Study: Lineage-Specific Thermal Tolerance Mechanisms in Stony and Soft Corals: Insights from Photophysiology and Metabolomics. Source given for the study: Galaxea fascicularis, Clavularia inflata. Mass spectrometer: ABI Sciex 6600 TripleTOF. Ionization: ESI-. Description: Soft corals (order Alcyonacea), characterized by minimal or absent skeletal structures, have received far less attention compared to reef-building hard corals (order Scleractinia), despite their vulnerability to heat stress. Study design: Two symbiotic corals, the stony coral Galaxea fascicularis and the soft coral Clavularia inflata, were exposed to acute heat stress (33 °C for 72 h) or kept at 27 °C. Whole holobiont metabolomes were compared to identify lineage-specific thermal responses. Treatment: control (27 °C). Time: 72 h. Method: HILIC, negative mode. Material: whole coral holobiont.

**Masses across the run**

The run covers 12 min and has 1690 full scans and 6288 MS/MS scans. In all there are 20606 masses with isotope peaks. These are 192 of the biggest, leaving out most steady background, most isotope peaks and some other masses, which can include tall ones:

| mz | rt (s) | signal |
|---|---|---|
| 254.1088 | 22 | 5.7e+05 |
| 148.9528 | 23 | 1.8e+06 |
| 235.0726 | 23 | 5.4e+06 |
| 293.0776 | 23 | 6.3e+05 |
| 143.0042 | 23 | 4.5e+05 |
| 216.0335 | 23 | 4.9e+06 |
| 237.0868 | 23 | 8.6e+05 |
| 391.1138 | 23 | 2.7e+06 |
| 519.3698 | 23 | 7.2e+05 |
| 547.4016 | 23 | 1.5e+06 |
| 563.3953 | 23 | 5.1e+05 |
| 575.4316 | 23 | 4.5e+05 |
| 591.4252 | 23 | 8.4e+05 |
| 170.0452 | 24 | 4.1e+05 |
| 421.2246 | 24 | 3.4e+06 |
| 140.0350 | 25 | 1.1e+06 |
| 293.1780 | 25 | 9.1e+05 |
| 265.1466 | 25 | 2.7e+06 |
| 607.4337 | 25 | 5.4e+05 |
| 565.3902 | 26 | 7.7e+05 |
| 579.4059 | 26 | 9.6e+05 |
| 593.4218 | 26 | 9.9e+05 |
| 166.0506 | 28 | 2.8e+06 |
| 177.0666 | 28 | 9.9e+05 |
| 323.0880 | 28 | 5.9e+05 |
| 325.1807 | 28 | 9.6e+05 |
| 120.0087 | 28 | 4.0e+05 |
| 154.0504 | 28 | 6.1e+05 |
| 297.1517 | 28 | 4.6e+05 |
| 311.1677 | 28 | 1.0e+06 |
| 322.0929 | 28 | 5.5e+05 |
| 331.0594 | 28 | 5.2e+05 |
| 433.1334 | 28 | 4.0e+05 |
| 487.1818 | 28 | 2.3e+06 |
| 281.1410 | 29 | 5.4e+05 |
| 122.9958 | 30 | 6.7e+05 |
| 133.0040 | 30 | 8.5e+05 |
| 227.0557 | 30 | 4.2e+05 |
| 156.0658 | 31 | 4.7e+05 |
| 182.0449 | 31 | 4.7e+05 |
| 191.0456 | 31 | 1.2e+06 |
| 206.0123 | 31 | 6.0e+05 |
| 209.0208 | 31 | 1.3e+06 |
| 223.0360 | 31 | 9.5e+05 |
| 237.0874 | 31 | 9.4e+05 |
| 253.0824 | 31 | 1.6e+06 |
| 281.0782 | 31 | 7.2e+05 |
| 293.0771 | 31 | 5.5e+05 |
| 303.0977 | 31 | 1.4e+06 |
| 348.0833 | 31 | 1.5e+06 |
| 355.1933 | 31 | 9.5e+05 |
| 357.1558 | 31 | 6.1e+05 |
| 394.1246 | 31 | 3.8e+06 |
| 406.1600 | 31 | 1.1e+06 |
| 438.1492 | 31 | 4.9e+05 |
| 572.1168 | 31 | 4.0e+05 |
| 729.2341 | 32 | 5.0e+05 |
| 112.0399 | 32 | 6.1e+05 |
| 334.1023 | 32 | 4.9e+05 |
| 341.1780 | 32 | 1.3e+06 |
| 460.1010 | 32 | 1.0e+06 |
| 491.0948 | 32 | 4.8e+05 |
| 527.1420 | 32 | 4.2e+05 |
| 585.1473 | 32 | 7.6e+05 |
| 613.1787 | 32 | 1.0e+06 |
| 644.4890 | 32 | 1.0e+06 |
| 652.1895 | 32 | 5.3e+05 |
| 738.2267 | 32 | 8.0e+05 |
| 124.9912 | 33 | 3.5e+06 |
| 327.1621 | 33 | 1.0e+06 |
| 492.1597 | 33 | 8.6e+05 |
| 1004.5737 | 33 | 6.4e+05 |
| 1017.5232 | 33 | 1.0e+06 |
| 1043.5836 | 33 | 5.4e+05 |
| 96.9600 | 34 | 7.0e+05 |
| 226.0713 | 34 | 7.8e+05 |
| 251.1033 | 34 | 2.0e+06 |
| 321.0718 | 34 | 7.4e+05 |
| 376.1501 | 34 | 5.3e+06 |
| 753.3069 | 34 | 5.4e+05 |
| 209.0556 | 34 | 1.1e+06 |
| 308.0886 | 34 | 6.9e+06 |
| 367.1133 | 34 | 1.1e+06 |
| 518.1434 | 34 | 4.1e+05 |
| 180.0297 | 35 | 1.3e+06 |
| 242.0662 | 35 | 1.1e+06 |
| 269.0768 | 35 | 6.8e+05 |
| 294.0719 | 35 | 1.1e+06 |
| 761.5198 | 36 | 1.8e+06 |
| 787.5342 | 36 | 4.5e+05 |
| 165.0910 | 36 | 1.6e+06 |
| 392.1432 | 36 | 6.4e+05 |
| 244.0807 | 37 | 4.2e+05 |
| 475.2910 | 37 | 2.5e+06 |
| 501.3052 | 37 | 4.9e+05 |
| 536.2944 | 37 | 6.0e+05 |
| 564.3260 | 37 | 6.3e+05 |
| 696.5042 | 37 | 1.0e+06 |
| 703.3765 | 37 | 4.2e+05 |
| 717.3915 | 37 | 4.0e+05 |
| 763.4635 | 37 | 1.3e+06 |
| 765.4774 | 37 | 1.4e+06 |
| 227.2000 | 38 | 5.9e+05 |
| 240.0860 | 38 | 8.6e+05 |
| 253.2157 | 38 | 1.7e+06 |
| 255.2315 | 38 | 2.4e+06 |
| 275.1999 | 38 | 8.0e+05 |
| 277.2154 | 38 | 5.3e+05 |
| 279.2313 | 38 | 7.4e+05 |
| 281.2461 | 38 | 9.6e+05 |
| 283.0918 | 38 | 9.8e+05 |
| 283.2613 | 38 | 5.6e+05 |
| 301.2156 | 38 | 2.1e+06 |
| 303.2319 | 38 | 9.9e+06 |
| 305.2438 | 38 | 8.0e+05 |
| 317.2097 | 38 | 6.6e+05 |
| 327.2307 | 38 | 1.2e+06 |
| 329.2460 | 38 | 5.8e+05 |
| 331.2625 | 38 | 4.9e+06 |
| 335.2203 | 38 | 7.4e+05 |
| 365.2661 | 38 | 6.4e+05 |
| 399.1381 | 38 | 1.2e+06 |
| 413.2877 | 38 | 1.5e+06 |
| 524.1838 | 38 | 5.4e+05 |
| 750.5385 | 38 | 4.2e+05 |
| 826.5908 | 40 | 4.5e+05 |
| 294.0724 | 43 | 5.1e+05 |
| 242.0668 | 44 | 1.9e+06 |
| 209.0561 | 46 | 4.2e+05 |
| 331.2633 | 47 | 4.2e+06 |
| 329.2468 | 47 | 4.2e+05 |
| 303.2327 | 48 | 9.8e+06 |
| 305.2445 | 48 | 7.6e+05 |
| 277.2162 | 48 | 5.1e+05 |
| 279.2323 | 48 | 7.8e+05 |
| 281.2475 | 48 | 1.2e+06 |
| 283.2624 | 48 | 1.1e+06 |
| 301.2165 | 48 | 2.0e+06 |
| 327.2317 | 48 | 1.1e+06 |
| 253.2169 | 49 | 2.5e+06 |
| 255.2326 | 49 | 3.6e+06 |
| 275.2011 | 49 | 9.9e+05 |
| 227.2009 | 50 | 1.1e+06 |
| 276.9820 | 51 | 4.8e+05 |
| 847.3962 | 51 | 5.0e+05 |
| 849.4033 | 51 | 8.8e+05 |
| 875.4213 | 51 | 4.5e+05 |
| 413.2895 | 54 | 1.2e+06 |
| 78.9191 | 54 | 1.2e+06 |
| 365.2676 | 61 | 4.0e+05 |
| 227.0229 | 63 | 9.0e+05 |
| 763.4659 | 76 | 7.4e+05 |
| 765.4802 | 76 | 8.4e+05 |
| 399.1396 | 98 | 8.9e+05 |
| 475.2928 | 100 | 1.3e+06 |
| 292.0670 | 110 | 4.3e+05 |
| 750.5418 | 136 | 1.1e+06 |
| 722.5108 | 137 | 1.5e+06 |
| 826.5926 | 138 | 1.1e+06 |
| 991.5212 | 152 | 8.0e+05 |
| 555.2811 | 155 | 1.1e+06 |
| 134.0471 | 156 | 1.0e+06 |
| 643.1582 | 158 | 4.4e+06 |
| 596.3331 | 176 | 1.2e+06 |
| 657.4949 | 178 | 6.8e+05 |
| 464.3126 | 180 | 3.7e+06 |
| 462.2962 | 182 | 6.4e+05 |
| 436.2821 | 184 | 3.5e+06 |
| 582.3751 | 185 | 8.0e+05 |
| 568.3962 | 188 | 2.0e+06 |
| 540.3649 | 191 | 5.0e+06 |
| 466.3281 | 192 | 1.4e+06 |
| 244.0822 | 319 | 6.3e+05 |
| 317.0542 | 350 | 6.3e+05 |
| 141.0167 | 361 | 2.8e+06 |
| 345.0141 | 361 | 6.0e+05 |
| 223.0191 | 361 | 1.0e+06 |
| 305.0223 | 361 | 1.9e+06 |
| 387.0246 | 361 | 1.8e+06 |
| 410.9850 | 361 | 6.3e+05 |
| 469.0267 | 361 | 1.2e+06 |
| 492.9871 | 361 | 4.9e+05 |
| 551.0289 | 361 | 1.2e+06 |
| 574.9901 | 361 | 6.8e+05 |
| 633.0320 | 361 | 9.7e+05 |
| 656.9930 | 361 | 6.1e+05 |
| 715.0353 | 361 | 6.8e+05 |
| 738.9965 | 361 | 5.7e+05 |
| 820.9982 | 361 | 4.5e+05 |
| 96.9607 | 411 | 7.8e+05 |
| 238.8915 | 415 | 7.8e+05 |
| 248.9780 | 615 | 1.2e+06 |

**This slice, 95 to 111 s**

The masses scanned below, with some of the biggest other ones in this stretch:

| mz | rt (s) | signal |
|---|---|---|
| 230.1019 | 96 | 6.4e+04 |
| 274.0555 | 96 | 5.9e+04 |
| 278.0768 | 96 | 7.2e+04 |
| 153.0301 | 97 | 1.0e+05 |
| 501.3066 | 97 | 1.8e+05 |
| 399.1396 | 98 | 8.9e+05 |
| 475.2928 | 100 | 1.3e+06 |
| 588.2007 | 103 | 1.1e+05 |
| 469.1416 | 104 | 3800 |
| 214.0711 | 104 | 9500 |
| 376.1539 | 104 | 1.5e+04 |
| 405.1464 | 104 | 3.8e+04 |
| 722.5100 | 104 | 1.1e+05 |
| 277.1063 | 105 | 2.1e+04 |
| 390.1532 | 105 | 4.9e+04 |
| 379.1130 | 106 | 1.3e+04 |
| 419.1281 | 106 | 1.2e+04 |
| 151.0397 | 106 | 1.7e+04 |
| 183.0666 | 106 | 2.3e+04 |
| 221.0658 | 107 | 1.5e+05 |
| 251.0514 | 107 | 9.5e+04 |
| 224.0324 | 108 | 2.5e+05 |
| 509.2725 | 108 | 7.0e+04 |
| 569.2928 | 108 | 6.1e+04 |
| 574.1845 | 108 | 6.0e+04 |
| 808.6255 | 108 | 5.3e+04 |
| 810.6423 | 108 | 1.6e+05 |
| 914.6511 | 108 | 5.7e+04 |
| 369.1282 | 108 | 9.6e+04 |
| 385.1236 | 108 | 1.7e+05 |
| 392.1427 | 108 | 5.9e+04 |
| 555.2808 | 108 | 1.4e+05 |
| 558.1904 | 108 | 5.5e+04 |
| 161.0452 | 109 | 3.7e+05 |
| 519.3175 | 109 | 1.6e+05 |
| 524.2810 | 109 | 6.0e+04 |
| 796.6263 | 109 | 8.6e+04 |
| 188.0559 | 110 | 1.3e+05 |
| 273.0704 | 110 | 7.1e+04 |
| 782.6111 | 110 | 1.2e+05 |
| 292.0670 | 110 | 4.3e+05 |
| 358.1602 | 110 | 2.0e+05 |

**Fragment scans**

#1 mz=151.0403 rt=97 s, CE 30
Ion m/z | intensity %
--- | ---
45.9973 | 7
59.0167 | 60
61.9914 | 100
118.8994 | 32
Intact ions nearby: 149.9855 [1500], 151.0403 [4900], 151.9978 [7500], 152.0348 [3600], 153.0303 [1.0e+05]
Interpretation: The ion is C8H7O3-. A better scan would help confirm this. Some main peaks are unassigned, so the spectrum may be mixed.

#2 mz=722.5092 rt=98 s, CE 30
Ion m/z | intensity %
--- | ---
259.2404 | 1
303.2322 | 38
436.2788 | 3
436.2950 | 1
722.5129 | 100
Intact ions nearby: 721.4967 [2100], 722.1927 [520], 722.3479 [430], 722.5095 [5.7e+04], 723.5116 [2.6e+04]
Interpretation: Ion C41H73NO7P-, likely [M-H]- of C41H74NO7P; structure open. (p = 0.98). Class: Glycerophospholipids.
Annotated peaks: 722.5129 precursor | 436.2788 C21H43NO6P- | 303.2322 C20H31O2-

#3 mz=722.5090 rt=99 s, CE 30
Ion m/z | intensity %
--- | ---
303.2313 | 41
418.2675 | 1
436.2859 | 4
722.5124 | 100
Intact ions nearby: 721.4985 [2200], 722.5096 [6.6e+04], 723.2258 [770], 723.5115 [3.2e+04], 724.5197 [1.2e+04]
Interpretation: Ion C41H73NO7P-, likely [M-H]- of C41H74NO7P; structure open. (p = 0.99). Class: Glycerophospholipids.
Annotated peaks: 722.5124 precursor | 436.2859 C21H43NO6P- | 303.2313 C20H31O2-

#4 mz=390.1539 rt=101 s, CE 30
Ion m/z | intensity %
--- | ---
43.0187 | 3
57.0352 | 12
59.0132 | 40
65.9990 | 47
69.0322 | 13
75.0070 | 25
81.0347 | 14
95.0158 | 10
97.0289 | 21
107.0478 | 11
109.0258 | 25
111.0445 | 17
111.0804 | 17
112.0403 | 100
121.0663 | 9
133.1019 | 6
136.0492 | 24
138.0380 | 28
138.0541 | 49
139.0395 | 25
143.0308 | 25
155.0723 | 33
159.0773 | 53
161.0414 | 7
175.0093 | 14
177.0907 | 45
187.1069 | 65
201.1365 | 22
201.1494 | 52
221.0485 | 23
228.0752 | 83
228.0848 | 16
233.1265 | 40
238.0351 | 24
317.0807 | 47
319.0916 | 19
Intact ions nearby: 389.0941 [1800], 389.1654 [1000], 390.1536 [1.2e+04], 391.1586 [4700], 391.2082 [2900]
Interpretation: Ion C20H24NO7-, likely [M-H]- of C20H25NO7; structure open. A better scan would help confirm this. (p = 0.87).
Annotated peaks: 238.0351 C10H8NO6- | 228.0848 C10H14NO5- | 177.0907 C11H13O2- | 155.0723 C8H11O3- | 139.0395 C7H7O3- | 138.0541 C7H8NO2- | 133.1019 C10H13- | 121.0663 C8H9O- | 112.0403 C5H6NO2- | 111.0804 C7H11O- | 111.0445 C6H7O2- | 97.0289 C5H5O2- | 81.0347 C5H5O- | 75.0070 C2H3O3- | 65.9990 C3NO- | 59.0132 C2H3O2- | 57.0352 C3H5O-

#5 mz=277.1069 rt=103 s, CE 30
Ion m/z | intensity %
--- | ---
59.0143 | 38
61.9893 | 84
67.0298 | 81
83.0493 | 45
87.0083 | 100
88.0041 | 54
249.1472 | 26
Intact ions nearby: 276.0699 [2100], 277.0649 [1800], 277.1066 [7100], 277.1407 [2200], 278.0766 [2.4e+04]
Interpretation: Tentative composition C15H17O5-. A better scan would help confirm this. Some main peaks are unassigned, so the spectrum may be mixed.

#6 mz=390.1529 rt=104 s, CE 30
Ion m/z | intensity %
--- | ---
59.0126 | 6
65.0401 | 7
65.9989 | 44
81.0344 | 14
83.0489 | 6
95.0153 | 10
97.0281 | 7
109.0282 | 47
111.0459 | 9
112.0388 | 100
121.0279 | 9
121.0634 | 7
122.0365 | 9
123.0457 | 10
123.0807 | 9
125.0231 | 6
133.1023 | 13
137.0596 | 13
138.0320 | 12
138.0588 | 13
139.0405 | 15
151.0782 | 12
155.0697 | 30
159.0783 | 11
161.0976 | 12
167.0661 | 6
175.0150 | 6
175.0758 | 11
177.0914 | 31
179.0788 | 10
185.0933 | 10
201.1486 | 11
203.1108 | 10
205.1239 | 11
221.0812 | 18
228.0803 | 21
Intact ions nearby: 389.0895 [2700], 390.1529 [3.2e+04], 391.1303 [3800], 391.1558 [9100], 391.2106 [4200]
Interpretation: Ion C20H24NO7-, likely [M-H]- of C20H25NO7; structure open. (p = 0.90).
Annotated peaks: 228.0803 C17H10N- | 221.0812 C12H13O4- | 205.1239 C13H17O2- | 177.0914 C11H13O2- | 175.0758 C11H11O2- | 161.0976 C11H13O- | 155.0697 C8H11O3- | 139.0405 C7H7O3- | 137.0596 C8H9O2- | 133.1023 C10H13- | 125.0231 C6H5O3- | 123.0807 C8H11O- | 123.0457 C7H7O2- | 121.0279 C7H5O2- | 112.0388 C5H6NO2- | 111.0459 C6H7O2- | 109.0282 C6H5O2- | 97.0281 C5H5O2- | 95.0153 C5H3O2- | 83.0489 C5H7O- | 81.0344 C5H5O- | 65.9989 C3NO- | 65.0401 C5H5- | 59.0126 C2H3O2-

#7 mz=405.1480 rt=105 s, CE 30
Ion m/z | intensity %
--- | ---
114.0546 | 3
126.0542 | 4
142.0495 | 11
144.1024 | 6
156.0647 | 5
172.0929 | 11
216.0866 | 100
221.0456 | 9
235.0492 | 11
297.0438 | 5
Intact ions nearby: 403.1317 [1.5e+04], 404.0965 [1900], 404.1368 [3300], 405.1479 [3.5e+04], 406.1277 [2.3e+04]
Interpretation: Ranked ion formulas (unconfirmed): C20H25N2O5S-, score 0.53. If right, neutral C20H26N2O5S, [M-H]-. If C20H25N2O5S-: assigned product ions: 221.0456 C11H9O5-, 156.0647 C7H10NO3-, 144.1024 C7H14NO2-, 142.0495 C6H8NO3-, 126.0542 C6H8NO2-.

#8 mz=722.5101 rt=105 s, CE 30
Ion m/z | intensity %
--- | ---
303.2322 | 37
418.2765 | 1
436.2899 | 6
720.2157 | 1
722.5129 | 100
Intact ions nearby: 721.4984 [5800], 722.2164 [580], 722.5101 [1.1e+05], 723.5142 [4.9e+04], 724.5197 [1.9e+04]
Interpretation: Ion C41H73NO7P-, likely [M-H]- of C41H74NO7P; structure open. (p = 1.00). Class: Glycerophospholipids.
Annotated peaks: 722.5129 precursor | 303.2322 C20H31O2-

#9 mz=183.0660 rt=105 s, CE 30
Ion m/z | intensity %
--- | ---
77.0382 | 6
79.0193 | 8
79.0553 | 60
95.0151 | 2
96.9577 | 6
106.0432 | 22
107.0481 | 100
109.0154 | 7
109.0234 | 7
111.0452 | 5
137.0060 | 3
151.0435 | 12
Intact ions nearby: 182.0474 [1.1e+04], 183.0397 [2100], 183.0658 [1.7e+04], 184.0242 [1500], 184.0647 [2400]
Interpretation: Ion C9H11O4-, likely [M-H]- of C9H12O4; structure open. Some main peaks are unassigned, so the spectrum may be mixed.

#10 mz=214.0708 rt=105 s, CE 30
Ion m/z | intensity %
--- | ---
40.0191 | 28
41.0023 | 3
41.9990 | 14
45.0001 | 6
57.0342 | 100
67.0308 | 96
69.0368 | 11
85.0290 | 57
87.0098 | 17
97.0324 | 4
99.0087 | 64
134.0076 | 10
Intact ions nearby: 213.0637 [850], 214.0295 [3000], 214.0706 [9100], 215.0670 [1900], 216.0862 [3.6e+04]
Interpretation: Tentative composition C9H12NO5-. This ion alone may not settle the call. (p = 0.56).
Annotated peaks: 134.0076 C3H4NO5- (C6H8 lost) | 99.0087 C4H3O3- | 87.0098 C3H3O3- | 85.0290 C4H5O2- | 57.0342 C3H5O- | 41.9990 CNO- | 40.0191 C2H2N-

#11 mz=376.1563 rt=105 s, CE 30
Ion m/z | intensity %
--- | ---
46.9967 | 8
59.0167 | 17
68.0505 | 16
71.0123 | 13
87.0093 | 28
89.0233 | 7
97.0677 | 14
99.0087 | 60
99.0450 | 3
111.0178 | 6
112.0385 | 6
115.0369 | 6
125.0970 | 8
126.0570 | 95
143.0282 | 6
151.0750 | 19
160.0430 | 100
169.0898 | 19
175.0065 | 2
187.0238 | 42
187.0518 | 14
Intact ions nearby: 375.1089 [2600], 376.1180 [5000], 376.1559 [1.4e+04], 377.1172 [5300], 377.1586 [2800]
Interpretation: By mass alone: 89.0233 C3H5O3-, 87.0093 C3H3O3-, 71.0123 C3H3O2-.

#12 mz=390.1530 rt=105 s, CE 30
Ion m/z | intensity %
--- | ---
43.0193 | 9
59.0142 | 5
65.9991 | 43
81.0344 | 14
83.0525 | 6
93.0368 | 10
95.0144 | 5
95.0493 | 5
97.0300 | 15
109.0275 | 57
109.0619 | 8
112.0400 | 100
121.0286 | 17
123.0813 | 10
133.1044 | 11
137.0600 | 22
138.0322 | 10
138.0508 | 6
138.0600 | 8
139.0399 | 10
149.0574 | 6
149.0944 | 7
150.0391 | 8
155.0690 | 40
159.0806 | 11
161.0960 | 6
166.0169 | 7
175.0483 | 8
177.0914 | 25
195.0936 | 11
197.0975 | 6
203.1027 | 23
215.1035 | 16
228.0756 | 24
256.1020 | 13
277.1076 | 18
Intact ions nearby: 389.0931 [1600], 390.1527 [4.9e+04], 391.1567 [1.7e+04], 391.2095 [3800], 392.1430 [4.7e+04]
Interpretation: Ion C20H24NO7-, likely [M-H]- of C20H25NO7; structure open. (p = 0.91).
Annotated peaks: 277.1076 C15H17O5- | 197.0975 C14H13O- | 177.0914 C11H13O2- | 161.0960 C11H13O- | 159.0806 C11H11O- | 150.0391 C4H8NO5- | 139.0399 C7H7O3- | 137.0600 C8H9O2- | 123.0813 C8H11O- | 121.0286 C7H5O2- | 112.0400 C5H6NO2- | 109.0275 C6H5O2- | 97.0300 C5H5O2- | 95.0493 C6H7O- | 95.0144 C5H3O2- | 81.0344 C5H5O- | 65.9991 C3NO- | 59.0142 C2H3O2- | 43.0193 C2H3O-

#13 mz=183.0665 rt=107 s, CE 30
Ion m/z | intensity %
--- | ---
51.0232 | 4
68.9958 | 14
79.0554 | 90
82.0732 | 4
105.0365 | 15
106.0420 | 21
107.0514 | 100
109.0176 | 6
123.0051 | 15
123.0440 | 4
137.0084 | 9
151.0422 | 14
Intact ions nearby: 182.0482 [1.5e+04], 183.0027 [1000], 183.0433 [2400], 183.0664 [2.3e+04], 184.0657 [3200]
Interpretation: Ion C9H11O4-, likely [M-H]- of C9H12O4; structure open. (p = 0.88).
Chance of each structure for C9H12O4 [M-H]-: COC(=O)C1CC=CCC1C(=O)O 0.15 | none of these 0.85
Annotated peaks: 123.0440 C7H7O2- (C2H4O2 lost) | 107.0514 C7H7O- (C2H4O3 lost) | 79.0554 C6H7- | 51.0232 C4H3-

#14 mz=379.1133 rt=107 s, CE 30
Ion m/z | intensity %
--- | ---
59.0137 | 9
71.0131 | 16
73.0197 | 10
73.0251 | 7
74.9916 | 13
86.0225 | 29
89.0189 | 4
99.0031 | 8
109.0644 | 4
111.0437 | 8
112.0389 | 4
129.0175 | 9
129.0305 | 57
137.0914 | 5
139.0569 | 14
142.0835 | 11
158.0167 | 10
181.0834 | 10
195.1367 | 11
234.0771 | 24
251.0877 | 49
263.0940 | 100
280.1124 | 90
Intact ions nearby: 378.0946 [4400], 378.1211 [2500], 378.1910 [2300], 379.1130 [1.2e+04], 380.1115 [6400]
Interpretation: By mass alone: 71.0131 C3H3O2-, 59.0137 C2H3O2-.

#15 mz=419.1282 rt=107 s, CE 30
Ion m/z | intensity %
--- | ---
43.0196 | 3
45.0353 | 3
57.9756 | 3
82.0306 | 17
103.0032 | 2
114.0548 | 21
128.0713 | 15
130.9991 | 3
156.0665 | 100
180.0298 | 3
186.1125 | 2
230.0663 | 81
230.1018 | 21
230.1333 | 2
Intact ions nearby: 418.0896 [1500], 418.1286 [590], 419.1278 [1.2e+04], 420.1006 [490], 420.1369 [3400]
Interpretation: Ranked ion formulas (unconfirmed): C16H23N2O11-, score 0.24; C20H23N2O6S-, score 0.20. By mass alone: 82.0306 C4H4NO-.

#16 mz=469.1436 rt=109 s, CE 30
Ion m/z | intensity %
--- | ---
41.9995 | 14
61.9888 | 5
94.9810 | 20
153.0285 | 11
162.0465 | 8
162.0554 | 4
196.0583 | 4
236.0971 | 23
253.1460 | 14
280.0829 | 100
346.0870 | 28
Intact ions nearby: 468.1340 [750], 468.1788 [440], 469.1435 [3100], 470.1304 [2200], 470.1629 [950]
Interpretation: Ranked ion formulas (unconfirmed): C24H25N2O6S-, score 0.10.

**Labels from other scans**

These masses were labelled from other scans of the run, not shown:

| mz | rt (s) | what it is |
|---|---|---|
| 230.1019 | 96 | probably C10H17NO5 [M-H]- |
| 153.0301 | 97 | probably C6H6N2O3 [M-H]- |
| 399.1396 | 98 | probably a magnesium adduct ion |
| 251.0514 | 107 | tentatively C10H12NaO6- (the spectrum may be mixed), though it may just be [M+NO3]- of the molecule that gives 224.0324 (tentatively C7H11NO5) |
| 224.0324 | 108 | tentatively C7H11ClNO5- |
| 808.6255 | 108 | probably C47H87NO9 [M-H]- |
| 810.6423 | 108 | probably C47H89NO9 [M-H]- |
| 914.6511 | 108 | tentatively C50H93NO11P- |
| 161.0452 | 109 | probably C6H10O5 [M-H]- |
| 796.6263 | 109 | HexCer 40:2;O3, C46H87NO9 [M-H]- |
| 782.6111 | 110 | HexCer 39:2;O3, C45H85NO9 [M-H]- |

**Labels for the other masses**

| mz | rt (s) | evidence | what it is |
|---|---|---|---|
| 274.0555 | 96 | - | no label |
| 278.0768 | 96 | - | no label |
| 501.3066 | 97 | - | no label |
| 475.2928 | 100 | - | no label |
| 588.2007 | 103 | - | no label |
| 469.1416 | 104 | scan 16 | no label |
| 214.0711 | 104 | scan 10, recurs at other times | tentatively C9H12NO5- (perhaps background, or a peak's tail) |
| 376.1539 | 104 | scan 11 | no label |
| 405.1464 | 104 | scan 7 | no label |
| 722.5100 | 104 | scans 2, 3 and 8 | probably C41H74NO7P [M-H]- |
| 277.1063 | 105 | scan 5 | tentatively C15H17O5- (the spectrum may be mixed) |
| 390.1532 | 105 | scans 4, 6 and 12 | probably C20H25NO7 [M-H]- |
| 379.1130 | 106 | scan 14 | no label |
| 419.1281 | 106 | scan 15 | no label |
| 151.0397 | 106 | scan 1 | probably C8H7O3- (the spectrum may be mixed) |
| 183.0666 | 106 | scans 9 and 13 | probably C9H12O4 [M-H]- (the spectrum may be mixed) |
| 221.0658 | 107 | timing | probably [M+CH3COO]- of the molecule that gives 161.0452 (C6H10O5) |
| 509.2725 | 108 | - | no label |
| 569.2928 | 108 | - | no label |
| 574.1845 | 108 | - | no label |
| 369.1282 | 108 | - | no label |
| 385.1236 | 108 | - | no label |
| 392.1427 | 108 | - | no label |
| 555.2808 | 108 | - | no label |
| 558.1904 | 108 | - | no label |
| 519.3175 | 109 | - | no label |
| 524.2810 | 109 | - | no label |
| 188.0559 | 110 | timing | probably [M-H]- of the molecule that gives 224.0324 (tentatively C7H11NO5) |
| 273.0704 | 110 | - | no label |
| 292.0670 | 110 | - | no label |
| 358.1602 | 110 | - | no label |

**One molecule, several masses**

- At 108 s, 2 masses probably come from one molecule, C7H11NO5: 224.0324 [M+Cl]- and 188.0559 [M-H]-.
- At 109 s, 2 masses probably come from one molecule, C6H10O5: 161.0452 [M-H]- and 221.0658 [M+CH3COO]-.